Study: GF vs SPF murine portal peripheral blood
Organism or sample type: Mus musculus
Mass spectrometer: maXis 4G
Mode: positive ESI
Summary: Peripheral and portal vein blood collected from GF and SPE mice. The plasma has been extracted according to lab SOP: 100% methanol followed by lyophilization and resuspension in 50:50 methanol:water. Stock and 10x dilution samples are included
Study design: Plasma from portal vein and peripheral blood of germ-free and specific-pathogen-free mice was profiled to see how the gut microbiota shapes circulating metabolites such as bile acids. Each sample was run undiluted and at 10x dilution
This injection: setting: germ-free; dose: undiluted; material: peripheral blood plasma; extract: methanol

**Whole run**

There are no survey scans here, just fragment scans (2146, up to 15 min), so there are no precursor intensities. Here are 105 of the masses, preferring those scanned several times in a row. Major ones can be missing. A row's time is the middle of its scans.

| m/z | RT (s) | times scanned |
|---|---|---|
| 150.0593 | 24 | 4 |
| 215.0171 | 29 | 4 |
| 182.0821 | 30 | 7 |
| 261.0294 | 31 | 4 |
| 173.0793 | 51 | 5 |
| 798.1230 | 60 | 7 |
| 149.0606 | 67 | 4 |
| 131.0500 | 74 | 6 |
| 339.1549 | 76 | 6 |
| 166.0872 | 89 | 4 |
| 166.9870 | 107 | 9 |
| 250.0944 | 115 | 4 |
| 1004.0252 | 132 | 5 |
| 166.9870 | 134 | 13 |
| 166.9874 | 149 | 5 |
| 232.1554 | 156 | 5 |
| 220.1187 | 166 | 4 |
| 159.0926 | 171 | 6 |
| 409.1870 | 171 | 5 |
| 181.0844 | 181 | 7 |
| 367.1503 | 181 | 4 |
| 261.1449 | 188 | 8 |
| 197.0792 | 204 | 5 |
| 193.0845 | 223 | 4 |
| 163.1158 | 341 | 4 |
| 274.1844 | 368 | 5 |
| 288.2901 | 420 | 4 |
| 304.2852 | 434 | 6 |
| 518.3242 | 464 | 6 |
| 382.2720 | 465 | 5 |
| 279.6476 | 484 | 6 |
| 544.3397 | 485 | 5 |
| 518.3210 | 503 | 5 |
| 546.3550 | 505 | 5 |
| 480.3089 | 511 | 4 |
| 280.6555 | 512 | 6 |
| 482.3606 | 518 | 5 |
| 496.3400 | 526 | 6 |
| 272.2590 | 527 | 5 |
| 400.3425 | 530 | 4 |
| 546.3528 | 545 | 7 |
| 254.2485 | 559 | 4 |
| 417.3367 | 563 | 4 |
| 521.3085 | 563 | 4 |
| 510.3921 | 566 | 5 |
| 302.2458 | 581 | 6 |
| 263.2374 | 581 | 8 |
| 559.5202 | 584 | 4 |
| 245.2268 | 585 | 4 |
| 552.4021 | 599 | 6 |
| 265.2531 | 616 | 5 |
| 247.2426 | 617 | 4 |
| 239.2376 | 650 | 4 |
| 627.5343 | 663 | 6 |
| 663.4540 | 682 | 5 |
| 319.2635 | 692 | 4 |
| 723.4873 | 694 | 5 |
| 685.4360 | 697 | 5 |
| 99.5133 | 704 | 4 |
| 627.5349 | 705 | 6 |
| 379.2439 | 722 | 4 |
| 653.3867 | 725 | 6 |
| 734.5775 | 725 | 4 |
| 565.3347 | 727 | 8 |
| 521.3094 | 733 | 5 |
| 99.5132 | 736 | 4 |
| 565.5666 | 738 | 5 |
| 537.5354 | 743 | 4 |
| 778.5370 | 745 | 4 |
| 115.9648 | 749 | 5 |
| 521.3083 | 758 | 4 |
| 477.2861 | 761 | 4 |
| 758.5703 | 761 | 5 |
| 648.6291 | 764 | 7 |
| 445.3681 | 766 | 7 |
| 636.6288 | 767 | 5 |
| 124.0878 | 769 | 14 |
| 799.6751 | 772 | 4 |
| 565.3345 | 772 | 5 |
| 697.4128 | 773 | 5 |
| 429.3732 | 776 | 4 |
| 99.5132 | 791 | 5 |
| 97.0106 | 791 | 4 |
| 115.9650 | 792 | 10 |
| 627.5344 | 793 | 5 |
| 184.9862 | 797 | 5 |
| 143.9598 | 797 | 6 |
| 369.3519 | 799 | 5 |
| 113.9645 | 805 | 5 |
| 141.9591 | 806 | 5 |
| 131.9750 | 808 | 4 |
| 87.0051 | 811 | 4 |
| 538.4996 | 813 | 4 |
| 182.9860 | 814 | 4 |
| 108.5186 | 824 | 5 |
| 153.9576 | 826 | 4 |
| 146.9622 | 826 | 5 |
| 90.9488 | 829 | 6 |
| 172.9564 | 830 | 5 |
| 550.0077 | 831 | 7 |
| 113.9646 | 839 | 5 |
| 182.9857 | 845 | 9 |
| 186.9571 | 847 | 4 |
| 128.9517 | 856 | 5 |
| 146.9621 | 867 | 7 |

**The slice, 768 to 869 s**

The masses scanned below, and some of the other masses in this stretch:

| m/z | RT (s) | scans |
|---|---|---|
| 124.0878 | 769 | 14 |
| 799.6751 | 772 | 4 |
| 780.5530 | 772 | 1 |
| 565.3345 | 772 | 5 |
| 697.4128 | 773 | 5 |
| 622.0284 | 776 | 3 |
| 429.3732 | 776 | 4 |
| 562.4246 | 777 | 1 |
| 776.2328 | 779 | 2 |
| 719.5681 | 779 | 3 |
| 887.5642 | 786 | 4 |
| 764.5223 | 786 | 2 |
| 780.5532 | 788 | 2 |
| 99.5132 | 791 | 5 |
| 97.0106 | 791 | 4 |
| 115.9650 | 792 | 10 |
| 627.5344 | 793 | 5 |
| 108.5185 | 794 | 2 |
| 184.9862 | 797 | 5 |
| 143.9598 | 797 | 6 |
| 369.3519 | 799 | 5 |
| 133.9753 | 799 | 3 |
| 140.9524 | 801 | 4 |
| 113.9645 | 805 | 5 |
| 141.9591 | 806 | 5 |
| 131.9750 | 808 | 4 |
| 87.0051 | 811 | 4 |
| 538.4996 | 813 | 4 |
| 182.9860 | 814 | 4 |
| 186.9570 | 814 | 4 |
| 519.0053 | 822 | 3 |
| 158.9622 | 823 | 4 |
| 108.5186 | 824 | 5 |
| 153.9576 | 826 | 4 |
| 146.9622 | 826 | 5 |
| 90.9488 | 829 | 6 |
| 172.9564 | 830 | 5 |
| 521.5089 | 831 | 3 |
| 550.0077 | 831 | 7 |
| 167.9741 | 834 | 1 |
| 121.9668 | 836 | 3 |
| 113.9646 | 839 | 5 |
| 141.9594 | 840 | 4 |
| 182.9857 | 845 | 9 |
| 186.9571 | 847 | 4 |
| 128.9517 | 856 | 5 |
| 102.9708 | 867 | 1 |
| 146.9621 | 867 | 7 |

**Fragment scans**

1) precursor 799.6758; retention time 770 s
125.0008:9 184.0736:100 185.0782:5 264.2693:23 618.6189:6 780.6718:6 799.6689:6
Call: Lipid SM 41:2;O2 (C46H91N2O6P, [M+H]+); chains and positions are not fixed.
Fragment ions: 125.0008 C2H6O4P+; 184.0736 C5H15NO4P+; 264.2693 C18H34N+; 799.6689 precursor

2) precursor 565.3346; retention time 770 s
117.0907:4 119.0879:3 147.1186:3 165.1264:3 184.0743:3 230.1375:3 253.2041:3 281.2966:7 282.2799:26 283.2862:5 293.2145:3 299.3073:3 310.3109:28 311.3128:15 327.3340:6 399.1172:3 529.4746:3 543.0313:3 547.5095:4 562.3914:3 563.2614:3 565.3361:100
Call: By mass alone: 147.1186 C11H15+.

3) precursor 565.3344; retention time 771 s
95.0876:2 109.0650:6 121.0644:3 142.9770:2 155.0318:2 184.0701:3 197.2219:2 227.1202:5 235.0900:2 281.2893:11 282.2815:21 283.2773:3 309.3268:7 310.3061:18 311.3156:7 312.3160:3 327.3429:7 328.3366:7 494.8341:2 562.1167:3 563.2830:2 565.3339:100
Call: No confident match or formula.

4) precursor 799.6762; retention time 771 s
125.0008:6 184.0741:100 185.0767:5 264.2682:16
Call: Lipid SM 41:2;O2 (C46H91N2O6P, [M+H]+); chains and positions are not fixed.
Fragment ions: 125.0008 C2H6O4P+; 184.0741 C5H15NO4P+; 264.2682 C18H34N+

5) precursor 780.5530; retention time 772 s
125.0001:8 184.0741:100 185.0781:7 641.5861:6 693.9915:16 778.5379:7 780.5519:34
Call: Ion formula C42H80NNaO8P+; adduct and structure open. This ion alone may not settle the call.
Fragment ions: 641.5861 C41H78NaO3+; 780.5519 precursor

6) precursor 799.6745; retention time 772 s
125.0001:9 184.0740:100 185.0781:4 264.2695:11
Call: Level 3: SM 41:2;O2 | C46H91N2O6P | [M+H]+. Sum composition; the individual chains are not resolved.
Fragment ions: 184.0740 C5H15NO4P+; 264.2695 C18H34N+

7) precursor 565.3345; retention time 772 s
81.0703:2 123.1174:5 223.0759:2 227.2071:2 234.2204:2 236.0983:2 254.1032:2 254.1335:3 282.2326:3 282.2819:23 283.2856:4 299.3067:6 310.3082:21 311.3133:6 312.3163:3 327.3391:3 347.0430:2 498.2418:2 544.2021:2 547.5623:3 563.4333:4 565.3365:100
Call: By mass alone: 123.1174 C9H15+, 81.0703 C6H9+.

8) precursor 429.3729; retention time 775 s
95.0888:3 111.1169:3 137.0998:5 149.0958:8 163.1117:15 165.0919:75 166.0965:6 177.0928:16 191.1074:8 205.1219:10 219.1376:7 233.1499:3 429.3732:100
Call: Ion formula C29H49O2+; adduct and structure open. Class: Prenol lipids.
Fragment ions: 111.1169 C8H15+; 149.0958 C10H13O+; 163.1117 C11H15O+; 165.0919 C10H13O2+; 177.0928 C11H13O2+; 191.1074 C12H15O2+; 205.1219 C13H17O2+; 219.1376 C14H19O2+; 429.3732 precursor
Candidates, with the chance of each: 0.12 Cc1c(C)c2c(c(C)c1O)C=CC(C)(CCCC(C)CCCC(C)CCCC(C)C)O2 as [M+H]+; 0.09 Tocopherylquinone, CC1=C(C)C(=O)C(CCC(C)(O)CCCC(C)CCCC(C)CCCC(C)C)=C(C)C1=O as [M+H-H2O]+; 0.04 Cc1c(C)c2c(c(C)c1O)CCC(C)(CCCC(C)CCCC(C)CCCC(C)(C)O)O2 as [M+H-H2O]+; 0.03 13-hydroxy-alpha-tocopherol, Cc1c(C)c2c(c(C)c1O)CCC(C)(CCCC(C)CCCC(C)CCCC(C)CO)O2 as [M+H-H2O]+; 0.72 none of these

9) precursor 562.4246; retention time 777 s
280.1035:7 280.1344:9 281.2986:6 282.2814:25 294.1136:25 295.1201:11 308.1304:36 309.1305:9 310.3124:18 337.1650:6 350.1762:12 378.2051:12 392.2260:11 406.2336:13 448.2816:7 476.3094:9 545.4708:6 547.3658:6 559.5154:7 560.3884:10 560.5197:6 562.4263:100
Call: Candidate ion formulas, none certain: C30H61NO6P+, score 0.37.

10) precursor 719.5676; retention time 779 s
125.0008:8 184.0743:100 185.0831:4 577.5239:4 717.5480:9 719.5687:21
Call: C39H80N2O7P+; most likely C39H79N2O7P as [M+H]+. No structure assigned. This scan alone may not settle the call.
Fragment ions: 125.0008 C2H6O4P+; 184.0743 C5H15NO4P+; 185.0831 C9H13O4+; 719.5687 precursor

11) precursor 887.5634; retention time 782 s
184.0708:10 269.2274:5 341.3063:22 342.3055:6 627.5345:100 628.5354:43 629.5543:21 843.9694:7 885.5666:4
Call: C47H84O13P+; most likely C47H83O13P as [M+H]+. No structure assigned.
Fragment ions: 269.2274 C20H29+; 341.3063 C21H41O3+; 629.5543 C41H73O4+

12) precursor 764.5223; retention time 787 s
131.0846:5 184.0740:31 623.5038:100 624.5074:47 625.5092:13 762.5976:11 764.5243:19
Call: Ion formula C43H75NO8P+; adduct and structure open.

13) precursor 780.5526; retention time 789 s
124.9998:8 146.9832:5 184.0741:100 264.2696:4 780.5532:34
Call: C44H79NO8P+; most likely C44H78NO8P as [M+H]+. No structure assigned.
Fragment ions: 124.9998 C2H6O4P+; 184.0741 C5H15NO4P+; 264.2696 C18H34N+; 780.5532 precursor

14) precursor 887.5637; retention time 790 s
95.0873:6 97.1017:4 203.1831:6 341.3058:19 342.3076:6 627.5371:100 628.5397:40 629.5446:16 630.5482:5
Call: C47H84O13P+; most likely C47H83O13P as [M+H]+. No structure assigned. Class: Glycerophospholipids.
Fragment ions: 95.0873 C7H11+; 97.1017 C7H13+; 341.3058 C21H41O3+; 627.5371 C41H71O4+

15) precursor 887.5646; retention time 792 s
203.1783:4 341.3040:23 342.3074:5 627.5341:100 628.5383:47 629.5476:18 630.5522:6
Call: C47H84O13P+; most likely C47H83O13P as [M+H]+. No structure assigned.
Fragment ions: 341.3040 C21H41O3+

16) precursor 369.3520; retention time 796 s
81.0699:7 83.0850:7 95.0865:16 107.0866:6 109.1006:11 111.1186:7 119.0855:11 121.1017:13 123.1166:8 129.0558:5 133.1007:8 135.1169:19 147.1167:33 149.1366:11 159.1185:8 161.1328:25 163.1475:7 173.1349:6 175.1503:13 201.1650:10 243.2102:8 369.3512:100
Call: Ion formula C27H45+; adduct and structure open.
Fragment ions: 81.0699 C6H9+; 83.0850 C6H11+; 95.0865 C7H11+; 107.0866 C8H11+; 109.1006 C8H13+; 111.1186 C8H15+; 119.0855 C9H11+; 121.1017 C9H13+; 123.1166 C9H15+; 133.1007 C10H13+; 135.1169 C10H15+; 147.1167 C11H15+; 159.1185 C12H15+; 161.1328 C12H17+; 163.1475 C12H19+; 173.1349 C13H17+; 175.1503 C13H19+; 201.1650 C15H21+; 243.2102 C18H27+; 369.3512 precursor

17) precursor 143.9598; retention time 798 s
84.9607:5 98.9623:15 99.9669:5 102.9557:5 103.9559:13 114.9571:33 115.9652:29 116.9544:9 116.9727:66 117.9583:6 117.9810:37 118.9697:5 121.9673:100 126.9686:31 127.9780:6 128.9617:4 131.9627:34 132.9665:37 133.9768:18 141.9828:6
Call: Reads as inorganic or metal-containing ion.

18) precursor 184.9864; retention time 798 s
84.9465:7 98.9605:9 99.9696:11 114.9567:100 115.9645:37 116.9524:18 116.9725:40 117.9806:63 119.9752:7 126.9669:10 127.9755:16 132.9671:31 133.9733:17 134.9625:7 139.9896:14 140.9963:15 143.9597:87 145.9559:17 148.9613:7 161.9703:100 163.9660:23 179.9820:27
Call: Reads as inorganic or metal-containing ion.

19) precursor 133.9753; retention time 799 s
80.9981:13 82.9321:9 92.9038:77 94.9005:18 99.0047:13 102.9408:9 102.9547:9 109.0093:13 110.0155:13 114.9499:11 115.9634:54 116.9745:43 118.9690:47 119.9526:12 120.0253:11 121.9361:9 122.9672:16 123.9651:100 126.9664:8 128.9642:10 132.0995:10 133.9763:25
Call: Reads as inorganic or metal-containing ion.

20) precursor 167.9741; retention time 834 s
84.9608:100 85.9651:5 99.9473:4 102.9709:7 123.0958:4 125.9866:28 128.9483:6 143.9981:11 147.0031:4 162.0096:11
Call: Reads as inorganic or metal-containing ion.

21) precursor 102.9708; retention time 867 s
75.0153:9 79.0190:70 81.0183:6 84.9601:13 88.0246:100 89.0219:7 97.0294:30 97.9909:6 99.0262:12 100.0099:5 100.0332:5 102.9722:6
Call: Losses from the precursor: H2O to 84.9601.

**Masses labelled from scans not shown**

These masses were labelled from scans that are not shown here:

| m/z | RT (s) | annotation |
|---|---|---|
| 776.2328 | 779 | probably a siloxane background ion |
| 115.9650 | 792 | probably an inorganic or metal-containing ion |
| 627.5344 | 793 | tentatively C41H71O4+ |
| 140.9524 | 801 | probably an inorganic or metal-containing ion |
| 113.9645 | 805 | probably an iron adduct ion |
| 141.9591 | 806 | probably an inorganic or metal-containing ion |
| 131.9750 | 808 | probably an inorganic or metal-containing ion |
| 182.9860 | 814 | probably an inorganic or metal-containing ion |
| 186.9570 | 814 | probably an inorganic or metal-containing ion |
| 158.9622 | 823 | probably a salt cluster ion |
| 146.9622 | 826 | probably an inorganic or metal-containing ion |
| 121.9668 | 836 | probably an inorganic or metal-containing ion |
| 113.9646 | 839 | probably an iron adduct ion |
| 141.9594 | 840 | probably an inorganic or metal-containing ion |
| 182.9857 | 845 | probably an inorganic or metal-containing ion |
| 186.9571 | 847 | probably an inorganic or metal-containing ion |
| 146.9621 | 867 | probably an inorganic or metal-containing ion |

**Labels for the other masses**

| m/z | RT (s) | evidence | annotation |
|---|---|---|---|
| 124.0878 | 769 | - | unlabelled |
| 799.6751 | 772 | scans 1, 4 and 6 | SM 41:2;O2, C46H91N2O6P [M+H]+ |
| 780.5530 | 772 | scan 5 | probably C42H80NNaO8P+ |
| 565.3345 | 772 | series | probably a PEG-type polymer or detergent, one of a series with steps of C2H4O |
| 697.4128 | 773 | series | probably a PEG-type polymer or detergent, one of a series with steps of C2H4O |
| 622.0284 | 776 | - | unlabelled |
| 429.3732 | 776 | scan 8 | C29H49O2+ |
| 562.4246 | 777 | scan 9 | unlabelled |
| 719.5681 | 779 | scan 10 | probably C39H79N2O7P [M+H]+ |
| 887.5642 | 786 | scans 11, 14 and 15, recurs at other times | probably C47H83O13P [M+H]+ (perhaps background, or a peak's tail) |
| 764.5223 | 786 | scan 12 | probably C43H75NO8P+ |
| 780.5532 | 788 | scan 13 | probably C44H78NO8P [M+H]+ |
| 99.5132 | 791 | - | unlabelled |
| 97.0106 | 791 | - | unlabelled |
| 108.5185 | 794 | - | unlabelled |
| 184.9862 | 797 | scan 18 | probably an inorganic or metal-containing ion |
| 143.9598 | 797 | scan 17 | probably an inorganic or metal-containing ion |
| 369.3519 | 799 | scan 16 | C27H45+ |
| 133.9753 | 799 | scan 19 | probably an inorganic or metal-containing ion |
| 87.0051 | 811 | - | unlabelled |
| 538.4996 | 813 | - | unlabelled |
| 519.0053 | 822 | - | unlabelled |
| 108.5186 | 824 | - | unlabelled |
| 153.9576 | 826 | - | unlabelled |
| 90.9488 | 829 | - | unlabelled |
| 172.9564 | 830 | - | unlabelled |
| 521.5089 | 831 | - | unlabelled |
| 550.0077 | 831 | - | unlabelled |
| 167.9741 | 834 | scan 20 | probably an inorganic or metal-containing ion |
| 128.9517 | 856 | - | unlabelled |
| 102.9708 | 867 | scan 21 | unlabelled |